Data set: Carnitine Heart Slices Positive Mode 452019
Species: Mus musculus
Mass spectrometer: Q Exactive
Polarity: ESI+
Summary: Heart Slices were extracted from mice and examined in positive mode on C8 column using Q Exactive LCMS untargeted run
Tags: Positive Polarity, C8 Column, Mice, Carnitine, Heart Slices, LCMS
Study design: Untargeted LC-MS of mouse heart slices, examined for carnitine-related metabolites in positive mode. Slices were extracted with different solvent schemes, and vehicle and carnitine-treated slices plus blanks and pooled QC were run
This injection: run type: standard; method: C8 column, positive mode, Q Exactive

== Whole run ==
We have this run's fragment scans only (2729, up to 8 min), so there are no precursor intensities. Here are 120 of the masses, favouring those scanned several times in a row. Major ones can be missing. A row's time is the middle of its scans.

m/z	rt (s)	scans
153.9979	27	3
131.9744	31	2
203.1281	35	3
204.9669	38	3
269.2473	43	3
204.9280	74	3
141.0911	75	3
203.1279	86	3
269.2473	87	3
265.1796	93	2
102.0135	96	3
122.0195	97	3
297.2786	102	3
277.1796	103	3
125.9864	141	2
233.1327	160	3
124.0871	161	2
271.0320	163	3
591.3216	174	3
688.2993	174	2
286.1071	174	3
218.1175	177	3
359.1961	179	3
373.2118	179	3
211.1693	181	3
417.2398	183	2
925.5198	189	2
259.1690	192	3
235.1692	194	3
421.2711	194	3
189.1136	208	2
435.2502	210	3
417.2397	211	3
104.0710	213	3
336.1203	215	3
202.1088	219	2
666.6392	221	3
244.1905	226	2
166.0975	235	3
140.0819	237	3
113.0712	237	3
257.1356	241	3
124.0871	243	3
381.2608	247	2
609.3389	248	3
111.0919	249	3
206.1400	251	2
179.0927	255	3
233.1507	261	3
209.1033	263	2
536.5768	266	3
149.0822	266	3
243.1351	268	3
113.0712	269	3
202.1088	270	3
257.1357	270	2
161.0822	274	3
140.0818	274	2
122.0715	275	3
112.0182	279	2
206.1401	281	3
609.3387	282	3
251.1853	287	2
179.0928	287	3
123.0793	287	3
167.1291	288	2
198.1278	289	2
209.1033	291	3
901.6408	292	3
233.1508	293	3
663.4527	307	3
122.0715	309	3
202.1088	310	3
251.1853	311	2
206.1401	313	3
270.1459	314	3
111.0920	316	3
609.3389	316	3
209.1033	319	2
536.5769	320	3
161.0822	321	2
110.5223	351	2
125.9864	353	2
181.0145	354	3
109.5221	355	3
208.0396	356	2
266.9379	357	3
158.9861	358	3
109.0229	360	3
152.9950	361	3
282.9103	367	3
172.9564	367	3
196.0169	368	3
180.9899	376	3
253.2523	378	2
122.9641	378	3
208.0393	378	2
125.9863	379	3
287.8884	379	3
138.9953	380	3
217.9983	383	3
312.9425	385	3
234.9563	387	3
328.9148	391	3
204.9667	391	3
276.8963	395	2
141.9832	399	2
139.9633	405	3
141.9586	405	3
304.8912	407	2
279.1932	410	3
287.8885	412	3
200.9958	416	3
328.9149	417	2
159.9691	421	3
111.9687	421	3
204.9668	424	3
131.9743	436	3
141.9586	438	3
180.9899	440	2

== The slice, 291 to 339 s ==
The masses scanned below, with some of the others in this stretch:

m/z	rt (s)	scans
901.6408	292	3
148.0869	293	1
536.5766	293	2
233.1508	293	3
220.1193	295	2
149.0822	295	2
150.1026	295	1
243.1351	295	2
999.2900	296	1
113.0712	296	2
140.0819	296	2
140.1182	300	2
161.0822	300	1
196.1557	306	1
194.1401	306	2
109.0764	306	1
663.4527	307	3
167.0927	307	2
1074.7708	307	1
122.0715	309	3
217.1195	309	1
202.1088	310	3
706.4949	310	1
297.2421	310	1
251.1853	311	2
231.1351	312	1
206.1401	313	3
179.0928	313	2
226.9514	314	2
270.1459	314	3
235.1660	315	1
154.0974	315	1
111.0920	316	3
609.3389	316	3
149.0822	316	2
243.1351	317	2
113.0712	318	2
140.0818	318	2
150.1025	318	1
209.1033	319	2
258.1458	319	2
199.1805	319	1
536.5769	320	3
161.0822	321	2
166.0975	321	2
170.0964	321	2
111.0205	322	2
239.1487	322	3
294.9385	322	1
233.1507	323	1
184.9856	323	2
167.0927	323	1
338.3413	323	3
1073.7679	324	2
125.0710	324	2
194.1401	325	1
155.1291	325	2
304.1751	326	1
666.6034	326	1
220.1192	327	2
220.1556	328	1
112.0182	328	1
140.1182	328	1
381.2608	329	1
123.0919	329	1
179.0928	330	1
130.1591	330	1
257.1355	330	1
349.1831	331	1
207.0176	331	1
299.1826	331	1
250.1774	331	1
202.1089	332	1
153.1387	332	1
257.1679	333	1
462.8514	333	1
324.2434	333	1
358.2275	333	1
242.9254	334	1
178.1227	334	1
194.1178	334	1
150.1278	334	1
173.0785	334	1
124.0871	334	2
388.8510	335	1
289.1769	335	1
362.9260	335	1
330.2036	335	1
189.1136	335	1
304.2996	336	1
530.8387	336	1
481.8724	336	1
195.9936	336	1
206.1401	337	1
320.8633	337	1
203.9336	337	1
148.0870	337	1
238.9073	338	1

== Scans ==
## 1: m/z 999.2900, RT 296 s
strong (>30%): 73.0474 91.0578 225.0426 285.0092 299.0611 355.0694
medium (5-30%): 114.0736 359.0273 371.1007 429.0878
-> Likely siloxane background ion. Estimated probability 0.95.

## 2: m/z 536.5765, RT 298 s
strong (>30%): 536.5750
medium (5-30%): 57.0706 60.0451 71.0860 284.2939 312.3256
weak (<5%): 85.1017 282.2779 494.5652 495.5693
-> [M+H]+ of C36H73NO; a weak lead is N-hexadecyl-N-octadecylacetamide, CCCCCCCCCCCCCCCCCCN(CCCCCCCCCCCCCCCC)C(C)=O or something close to it. Estimated probability 0.53. Class: Carboxylic acids and derivatives.
Peak formulas, by exact mass: 57.0706 = C4H9+; 60.0451 = C2H6NO+; 71.0860 = C5H11+; 85.1017 = C6H13+; 284.2939 = C18H38NO+; 312.3256 = C20H42NO+; 494.5652 = C34H72N+; 536.5750 = precursor

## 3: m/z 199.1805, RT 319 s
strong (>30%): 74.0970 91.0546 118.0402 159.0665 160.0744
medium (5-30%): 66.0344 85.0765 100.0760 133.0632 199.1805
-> Best ion formula, uncertain: C11H23N2O+. This spectrum alone may not be enough to confirm it. Estimated probability 0.83.
Peak formulas, by exact mass: 66.0344 = C4H4N+; 74.0970 = C4H12N+; 85.0765 = C4H9N2+; 91.0546 = C7H7+; 100.0760 = C5H10NO+; 199.1805 = precursor
Possible structures for C11H22N2O [M+H]+ (probability): 3-cyclohexyl-1,1-diethylurea, CCN(CC)C(=O)NC1CCCCC1 30%; 3-(cyclopentylmethyl)-1,1-diethylurea, CCN(CC)C(=O)NCC1CCCC1 4%; not listed 66%

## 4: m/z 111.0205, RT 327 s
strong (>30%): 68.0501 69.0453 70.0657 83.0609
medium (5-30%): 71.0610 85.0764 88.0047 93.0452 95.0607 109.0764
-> Not annotated.

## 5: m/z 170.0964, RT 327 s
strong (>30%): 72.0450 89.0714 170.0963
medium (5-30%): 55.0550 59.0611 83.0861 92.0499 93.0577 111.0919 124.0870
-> Ion formula C12H12N+; adduct and structure open.

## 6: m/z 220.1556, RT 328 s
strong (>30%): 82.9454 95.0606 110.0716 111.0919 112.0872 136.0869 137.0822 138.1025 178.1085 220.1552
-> Best ion formula, uncertain: C11H18N5+. Estimated probability 0.52.
Peak formulas, by exact mass: 95.0606 = C5H7N2+; 110.0716 = C5H8N3+; 111.0919 = C6H11N2+; 112.0872 = C5H10N3+; 136.0869 = C7H10N3+; 137.0822 = C6H9N4+; 138.1025 = C7H12N3+; 178.1085 = C8H12N5+; 220.1552 = precursor

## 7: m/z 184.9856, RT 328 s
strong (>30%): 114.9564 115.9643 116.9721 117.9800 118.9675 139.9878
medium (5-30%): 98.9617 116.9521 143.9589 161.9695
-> Likely inorganic or metal-containing ion. Estimated probability 0.80.

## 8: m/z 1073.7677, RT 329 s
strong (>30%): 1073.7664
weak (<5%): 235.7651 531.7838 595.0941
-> Likely siloxane background ion. This scan alone may not settle the call. Estimated probability 0.93.

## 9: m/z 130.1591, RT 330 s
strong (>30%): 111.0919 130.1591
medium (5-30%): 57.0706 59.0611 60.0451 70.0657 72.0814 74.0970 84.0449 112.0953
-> Best ion formula, uncertain: C8H20N+.

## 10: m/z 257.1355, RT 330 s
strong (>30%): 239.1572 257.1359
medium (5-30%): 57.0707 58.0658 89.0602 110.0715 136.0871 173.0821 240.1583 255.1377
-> Small ions: 136.0871 C7H10N3+, 110.0715 C5H8N3+, 89.0602 C4H9O2+.

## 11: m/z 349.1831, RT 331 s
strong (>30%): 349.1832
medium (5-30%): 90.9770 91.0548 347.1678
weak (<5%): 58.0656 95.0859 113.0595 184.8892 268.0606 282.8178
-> Ion formula C14H30NaO8+; adduct and structure open. Another ion of the same compound would help confirm this.

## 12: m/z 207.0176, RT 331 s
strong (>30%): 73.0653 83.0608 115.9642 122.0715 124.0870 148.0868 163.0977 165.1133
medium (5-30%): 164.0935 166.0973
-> Likely inorganic or metal-containing ion. This scan alone may not settle the call. Estimated probability 0.78.

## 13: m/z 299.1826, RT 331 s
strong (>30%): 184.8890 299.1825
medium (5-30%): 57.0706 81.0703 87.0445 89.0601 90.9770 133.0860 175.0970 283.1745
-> Best ion formula, uncertain: C14H28NaO5+. Estimated probability 0.77.
Peak formulas, by exact mass: 57.0706 = C4H9+; 81.0703 = C6H9+; 87.0445 = C4H7O2+; 89.0601 = C4H9O2+; 133.0860 = C6H13O3+; 175.0970 = C8H15O4+; 299.1825 = precursor
Possible structures for C14H28O5 [M+Na]+ (probability): 2,3,14-trihydroxytetradecanoic acid, O=C(O)C(O)C(O)CCCCCCCCCCCO 19%; not listed 81%

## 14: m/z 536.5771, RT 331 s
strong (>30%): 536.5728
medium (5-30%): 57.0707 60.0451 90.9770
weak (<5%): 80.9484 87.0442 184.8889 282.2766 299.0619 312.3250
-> Small ions: 87.0442 C4H7O2+.

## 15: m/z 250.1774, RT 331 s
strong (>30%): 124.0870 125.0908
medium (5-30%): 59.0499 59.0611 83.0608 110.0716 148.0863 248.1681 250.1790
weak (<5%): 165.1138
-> Best ion formula, uncertain: C11H20N7+. Estimated probability 0.50.
Peak formulas, by exact mass: 59.0611 = C2H7N2+; 83.0608 = C4H7N2+; 110.0716 = C5H8N3+; 124.0870 = C6H10N3+; 148.0863 = C8H10N3+; 165.1138 = C8H13N4+; 250.1790 = precursor

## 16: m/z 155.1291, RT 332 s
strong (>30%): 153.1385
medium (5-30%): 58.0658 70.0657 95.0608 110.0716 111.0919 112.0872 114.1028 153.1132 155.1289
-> Ion formula C7H15N4+; adduct and structure open.

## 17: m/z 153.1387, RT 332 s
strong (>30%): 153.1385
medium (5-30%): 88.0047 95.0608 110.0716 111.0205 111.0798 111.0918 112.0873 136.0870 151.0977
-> Ion formula C9H17N2+; adduct and structure open. This scan alone may not settle the call.

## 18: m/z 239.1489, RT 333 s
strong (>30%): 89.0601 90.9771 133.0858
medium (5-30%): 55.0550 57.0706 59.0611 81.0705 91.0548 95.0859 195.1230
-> Small ions: 133.0858 C6H13O3+, 89.0601 C4H9O2+, 81.0705 C6H9+.

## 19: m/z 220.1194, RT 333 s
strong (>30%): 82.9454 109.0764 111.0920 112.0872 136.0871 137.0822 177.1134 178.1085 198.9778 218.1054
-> Best ion formula, uncertain: C10H14N5O+. This scan alone may not settle the call. Estimated probability 0.84.
Peak formulas, by exact mass: 109.0764 = C6H9N2+; 111.0920 = C6H11N2+; 112.0872 = C5H10N3+; 136.0871 = C7H10N3+; 137.0822 = C6H9N4+; 178.1085 = C8H12N5+

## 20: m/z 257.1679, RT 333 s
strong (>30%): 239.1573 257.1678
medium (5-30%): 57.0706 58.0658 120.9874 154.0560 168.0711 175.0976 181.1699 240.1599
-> Candidate ion formulas, none certain: C13H25N2OS+, score 0.74. Top candidate: [M+H]+ of C13H24N2OS. Assuming C13H25N2OS+: fragments: 239.1573 C13H23N2S+, 181.1699 C11H21N2+, 58.0658 C3H8N+, 57.0706 C4H9+. Precursor loses H2O to 239.1573.

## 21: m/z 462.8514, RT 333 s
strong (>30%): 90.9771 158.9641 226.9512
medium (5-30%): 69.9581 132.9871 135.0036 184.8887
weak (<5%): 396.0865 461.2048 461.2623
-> Reads as salt cluster ion (C4H8O10Cl2Na6K+). Estimated probability 0.87.

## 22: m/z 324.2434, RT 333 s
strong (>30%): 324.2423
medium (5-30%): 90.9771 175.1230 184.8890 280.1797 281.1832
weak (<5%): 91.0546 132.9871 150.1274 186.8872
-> Best ion formula, uncertain: C21H30N3+.

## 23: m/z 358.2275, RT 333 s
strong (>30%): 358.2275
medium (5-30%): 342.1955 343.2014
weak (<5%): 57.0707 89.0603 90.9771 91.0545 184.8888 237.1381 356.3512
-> C24H28N3+; most likely C24H28N3 as [M]+. No structure assigned. Estimated probability 0.74. Class: Benzene and substituted derivatives.
Peak formulas, by exact mass: 57.0707 = C4H9+; 91.0545 = C7H7+; 237.1381 = C16H17N2+; 342.1955 = C23H24N3+; 358.2275 = precursor
Possible structures (probability): CNc1ccc(C(=C2C=CC(=[N+](C)C)C=C2)c2ccc(N(C)C)cc2)cc1 as [M]+ 40%; CNc1ccc(C(O)(c2ccc(N(C)C)cc2)c2ccc(N(C)C)cc2)cc1 as [M+H-H2O]+ 5%; not listed 55%

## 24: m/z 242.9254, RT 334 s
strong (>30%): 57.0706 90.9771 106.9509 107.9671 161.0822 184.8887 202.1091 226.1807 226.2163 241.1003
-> Unknown.

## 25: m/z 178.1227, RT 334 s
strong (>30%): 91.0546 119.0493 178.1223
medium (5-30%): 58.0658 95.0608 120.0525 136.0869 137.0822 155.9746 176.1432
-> C11H16NO+; most likely C11H16NO as [M]+. No structure assigned. Estimated probability 0.81.
Peak formulas, by exact mass: 58.0658 = C3H8N+; 91.0546 = C7H7+; 119.0493 = C8H7O+; 178.1223 = precursor
Possible structures for C11H16NO [M]+ (probability): trimethyl(phenacyl)azanium, C[N+](C)(C)CC(=O)c1ccccc1 32%; (3-formylphenyl)methyl-trimethylazanium, C[N+](C)(C)Cc1cccc(C=O)c1 4%; (2-formylphenyl)methyl-trimethylazanium, C[N+](C)(C)Cc1ccccc1C=O 3%; not listed 61%

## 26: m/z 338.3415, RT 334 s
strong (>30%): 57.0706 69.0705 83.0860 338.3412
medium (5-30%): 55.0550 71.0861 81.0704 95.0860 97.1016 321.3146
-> A weak lead: FA 22:1 amide, C22H43NO, [M+H]+. Estimated probability 0.57.
Peak formulas, by exact mass: 55.0550 = C4H7+; 57.0706 = C4H9+; 69.0705 = C5H9+; 71.0861 = C5H11+; 81.0704 = C6H9+; 83.0860 = C6H11+; 95.0860 = C7H11+; 97.1016 = C7H13+; 321.3146 = C22H41O+; 338.3412 = precursor

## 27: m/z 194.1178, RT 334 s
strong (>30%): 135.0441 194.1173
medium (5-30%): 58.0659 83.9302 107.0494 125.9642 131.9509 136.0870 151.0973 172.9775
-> C11H16NO2+; most likely C11H15NO2 as [M+H]+. No structure assigned.

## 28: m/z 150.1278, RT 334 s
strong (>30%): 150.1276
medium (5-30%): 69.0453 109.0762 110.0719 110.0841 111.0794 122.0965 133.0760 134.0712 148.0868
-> Ion formula C10H16N+; adduct and structure open.

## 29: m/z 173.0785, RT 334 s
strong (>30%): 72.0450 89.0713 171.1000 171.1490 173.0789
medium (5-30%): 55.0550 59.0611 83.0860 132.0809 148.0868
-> Unassigned.

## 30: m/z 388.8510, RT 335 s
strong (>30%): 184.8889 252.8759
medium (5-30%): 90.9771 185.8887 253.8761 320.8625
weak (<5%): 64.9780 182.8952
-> Likely inorganic or metal-containing ion. Estimated probability 0.80.

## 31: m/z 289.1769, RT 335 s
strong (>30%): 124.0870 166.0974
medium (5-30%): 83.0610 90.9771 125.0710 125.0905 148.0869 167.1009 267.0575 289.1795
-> Candidate ion formulas, none certain: C14H21N6O+, score 0.48. Small ions: 166.0974 C8H12N3O+, 148.0869 C8H10N3+, 125.0710 C6H9N2O+, 124.0870 C6H10N3+.

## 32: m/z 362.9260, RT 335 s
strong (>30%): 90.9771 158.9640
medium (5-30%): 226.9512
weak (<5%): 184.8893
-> Likely salt cluster ion. Estimated probability 0.80.

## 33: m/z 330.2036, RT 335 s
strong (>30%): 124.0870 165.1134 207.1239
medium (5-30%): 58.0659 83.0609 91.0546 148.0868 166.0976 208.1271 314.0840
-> Small ions: 166.0976 C8H12N3O+, 165.1134 C8H13N4+, 124.0870 C6H10N3+, 91.0546 C7H7+, 83.0609 C4H7N2+.

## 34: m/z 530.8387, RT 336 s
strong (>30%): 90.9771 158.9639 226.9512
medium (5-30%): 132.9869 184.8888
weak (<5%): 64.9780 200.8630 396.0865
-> Reads as salt cluster ion (C5H9O12Cl2Na7K+). Estimated probability 0.85.

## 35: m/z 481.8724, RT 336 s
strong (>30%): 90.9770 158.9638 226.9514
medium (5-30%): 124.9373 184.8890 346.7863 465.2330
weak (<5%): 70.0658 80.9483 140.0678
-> Likely inorganic or metal-containing ion. Estimated probability 0.80.

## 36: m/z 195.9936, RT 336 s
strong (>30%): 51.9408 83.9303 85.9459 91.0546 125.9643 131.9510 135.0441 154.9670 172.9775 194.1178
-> Likely inorganic or metal-containing ion. Estimated probability 0.80.

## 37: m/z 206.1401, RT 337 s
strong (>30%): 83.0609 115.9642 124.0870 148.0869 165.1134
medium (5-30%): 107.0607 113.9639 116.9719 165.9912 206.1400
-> Ion formula C10H16N5+; adduct and structure open. Estimated probability 0.90.
Peak formulas, by exact mass: 83.0609 = C4H7N2+; 107.0607 = C6H7N2+; 124.0870 = C6H10N3+; 148.0869 = C8H10N3+; 165.1134 = C8H13N4+; 206.1400 = precursor

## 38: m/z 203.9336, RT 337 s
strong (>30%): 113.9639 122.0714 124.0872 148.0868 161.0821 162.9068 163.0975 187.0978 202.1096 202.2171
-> Unassigned.

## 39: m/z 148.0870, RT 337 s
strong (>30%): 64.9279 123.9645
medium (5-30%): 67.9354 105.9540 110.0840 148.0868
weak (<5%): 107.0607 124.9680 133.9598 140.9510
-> Best ion formula, uncertain: C8H10N3+. This scan alone may not settle the call. Some main peaks are unassigned, so the spectrum may be mixed.

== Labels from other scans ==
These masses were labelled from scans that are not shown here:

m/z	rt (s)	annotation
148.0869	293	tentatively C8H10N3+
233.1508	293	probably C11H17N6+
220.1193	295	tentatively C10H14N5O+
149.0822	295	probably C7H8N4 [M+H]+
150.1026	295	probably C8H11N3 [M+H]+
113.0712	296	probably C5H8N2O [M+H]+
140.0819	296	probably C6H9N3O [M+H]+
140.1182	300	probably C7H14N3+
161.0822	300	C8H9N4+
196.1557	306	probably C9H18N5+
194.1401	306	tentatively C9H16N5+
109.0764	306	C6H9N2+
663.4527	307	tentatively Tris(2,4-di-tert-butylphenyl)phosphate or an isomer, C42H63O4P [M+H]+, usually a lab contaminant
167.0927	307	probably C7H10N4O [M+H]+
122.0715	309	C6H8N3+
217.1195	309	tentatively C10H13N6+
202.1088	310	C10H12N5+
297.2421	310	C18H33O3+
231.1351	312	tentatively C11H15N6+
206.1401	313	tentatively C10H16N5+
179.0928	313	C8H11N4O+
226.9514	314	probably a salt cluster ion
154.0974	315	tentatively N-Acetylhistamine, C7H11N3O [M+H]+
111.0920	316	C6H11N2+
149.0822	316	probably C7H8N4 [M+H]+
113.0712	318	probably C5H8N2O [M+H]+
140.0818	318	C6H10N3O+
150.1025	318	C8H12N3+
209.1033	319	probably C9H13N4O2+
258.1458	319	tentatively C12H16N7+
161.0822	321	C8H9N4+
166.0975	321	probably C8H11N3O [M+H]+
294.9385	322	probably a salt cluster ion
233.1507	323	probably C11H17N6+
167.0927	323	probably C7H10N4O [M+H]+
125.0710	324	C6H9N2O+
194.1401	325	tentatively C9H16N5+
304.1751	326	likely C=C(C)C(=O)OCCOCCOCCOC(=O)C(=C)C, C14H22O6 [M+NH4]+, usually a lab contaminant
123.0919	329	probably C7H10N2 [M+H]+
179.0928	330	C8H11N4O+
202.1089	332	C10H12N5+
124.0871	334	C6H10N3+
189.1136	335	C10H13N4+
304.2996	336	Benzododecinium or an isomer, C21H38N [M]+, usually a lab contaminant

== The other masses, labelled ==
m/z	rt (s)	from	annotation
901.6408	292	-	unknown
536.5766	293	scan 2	tentatively N-hexadecyl-N-octadecylacetamide or an isomer, C36H73NO [M+H]+
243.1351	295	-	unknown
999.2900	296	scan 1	probably a siloxane background ion
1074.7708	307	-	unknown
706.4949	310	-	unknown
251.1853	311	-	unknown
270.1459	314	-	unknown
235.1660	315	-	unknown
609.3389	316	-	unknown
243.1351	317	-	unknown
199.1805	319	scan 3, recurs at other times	tentatively C11H23N2O+ (perhaps background, or a peak's tail)
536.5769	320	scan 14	unknown
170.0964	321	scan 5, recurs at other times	probably C12H12N+ (perhaps background, or a peak's tail)
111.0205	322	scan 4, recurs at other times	unknown (perhaps background, or a peak's tail)
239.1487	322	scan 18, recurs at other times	unknown (perhaps background, or a peak's tail)
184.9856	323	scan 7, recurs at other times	probably an inorganic or metal-containing ion (perhaps background, or a peak's tail)
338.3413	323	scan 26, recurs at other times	tentatively FA 22:1 amide, C22H43NO [M+H]+, usually a lab contaminant (perhaps background, or a peak's tail)
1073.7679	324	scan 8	probably a siloxane background ion
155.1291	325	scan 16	probably C7H15N4+
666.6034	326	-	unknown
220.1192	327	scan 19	tentatively C10H14N5O+
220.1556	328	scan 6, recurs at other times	tentatively C11H18N5+ (perhaps background, or a peak's tail)
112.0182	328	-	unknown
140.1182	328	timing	probably [M+NH4]+ of the molecule that gives 123.0919 (C7H10N2)
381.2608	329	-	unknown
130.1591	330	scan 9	tentatively C8H20N+
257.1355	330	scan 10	unknown
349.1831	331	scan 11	probably C14H30NaO8+
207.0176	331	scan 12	probably an inorganic or metal-containing ion
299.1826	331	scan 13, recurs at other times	tentatively C14H28NaO5+ (perhaps background, or a peak's tail)
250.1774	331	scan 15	tentatively C11H20N7+
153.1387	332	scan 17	probably C9H17N2+
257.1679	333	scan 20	unknown
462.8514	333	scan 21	probably a salt cluster ion
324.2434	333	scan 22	tentatively C21H30N3+
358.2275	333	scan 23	probably C24H28N3 [M]+
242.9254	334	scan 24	unknown
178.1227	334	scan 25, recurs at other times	probably C11H16NO [M]+ (perhaps background, or a peak's tail)
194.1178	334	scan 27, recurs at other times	probably C11H15NO2 [M+H]+ (perhaps background, or a peak's tail)
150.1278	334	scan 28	probably C10H16N+
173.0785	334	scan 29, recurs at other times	unknown (perhaps background, or a peak's tail)
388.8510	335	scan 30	probably an inorganic or metal-containing ion
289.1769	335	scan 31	unknown
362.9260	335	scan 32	probably a salt cluster ion
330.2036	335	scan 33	unknown
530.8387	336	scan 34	probably a salt cluster ion
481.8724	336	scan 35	probably an inorganic or metal-containing ion
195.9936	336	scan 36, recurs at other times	probably an inorganic or metal-containing ion (perhaps background, or a peak's tail)
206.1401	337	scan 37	C10H16N5+
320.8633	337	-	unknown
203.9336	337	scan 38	unknown
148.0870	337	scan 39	tentatively C8H10N3+ (the spectrum may be mixed)
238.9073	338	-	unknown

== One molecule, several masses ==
- At 329 s, 2 masses probably come from one molecule, C7H10N2: 123.0919 [M+H]+ and 140.1182 [M+NH4]+.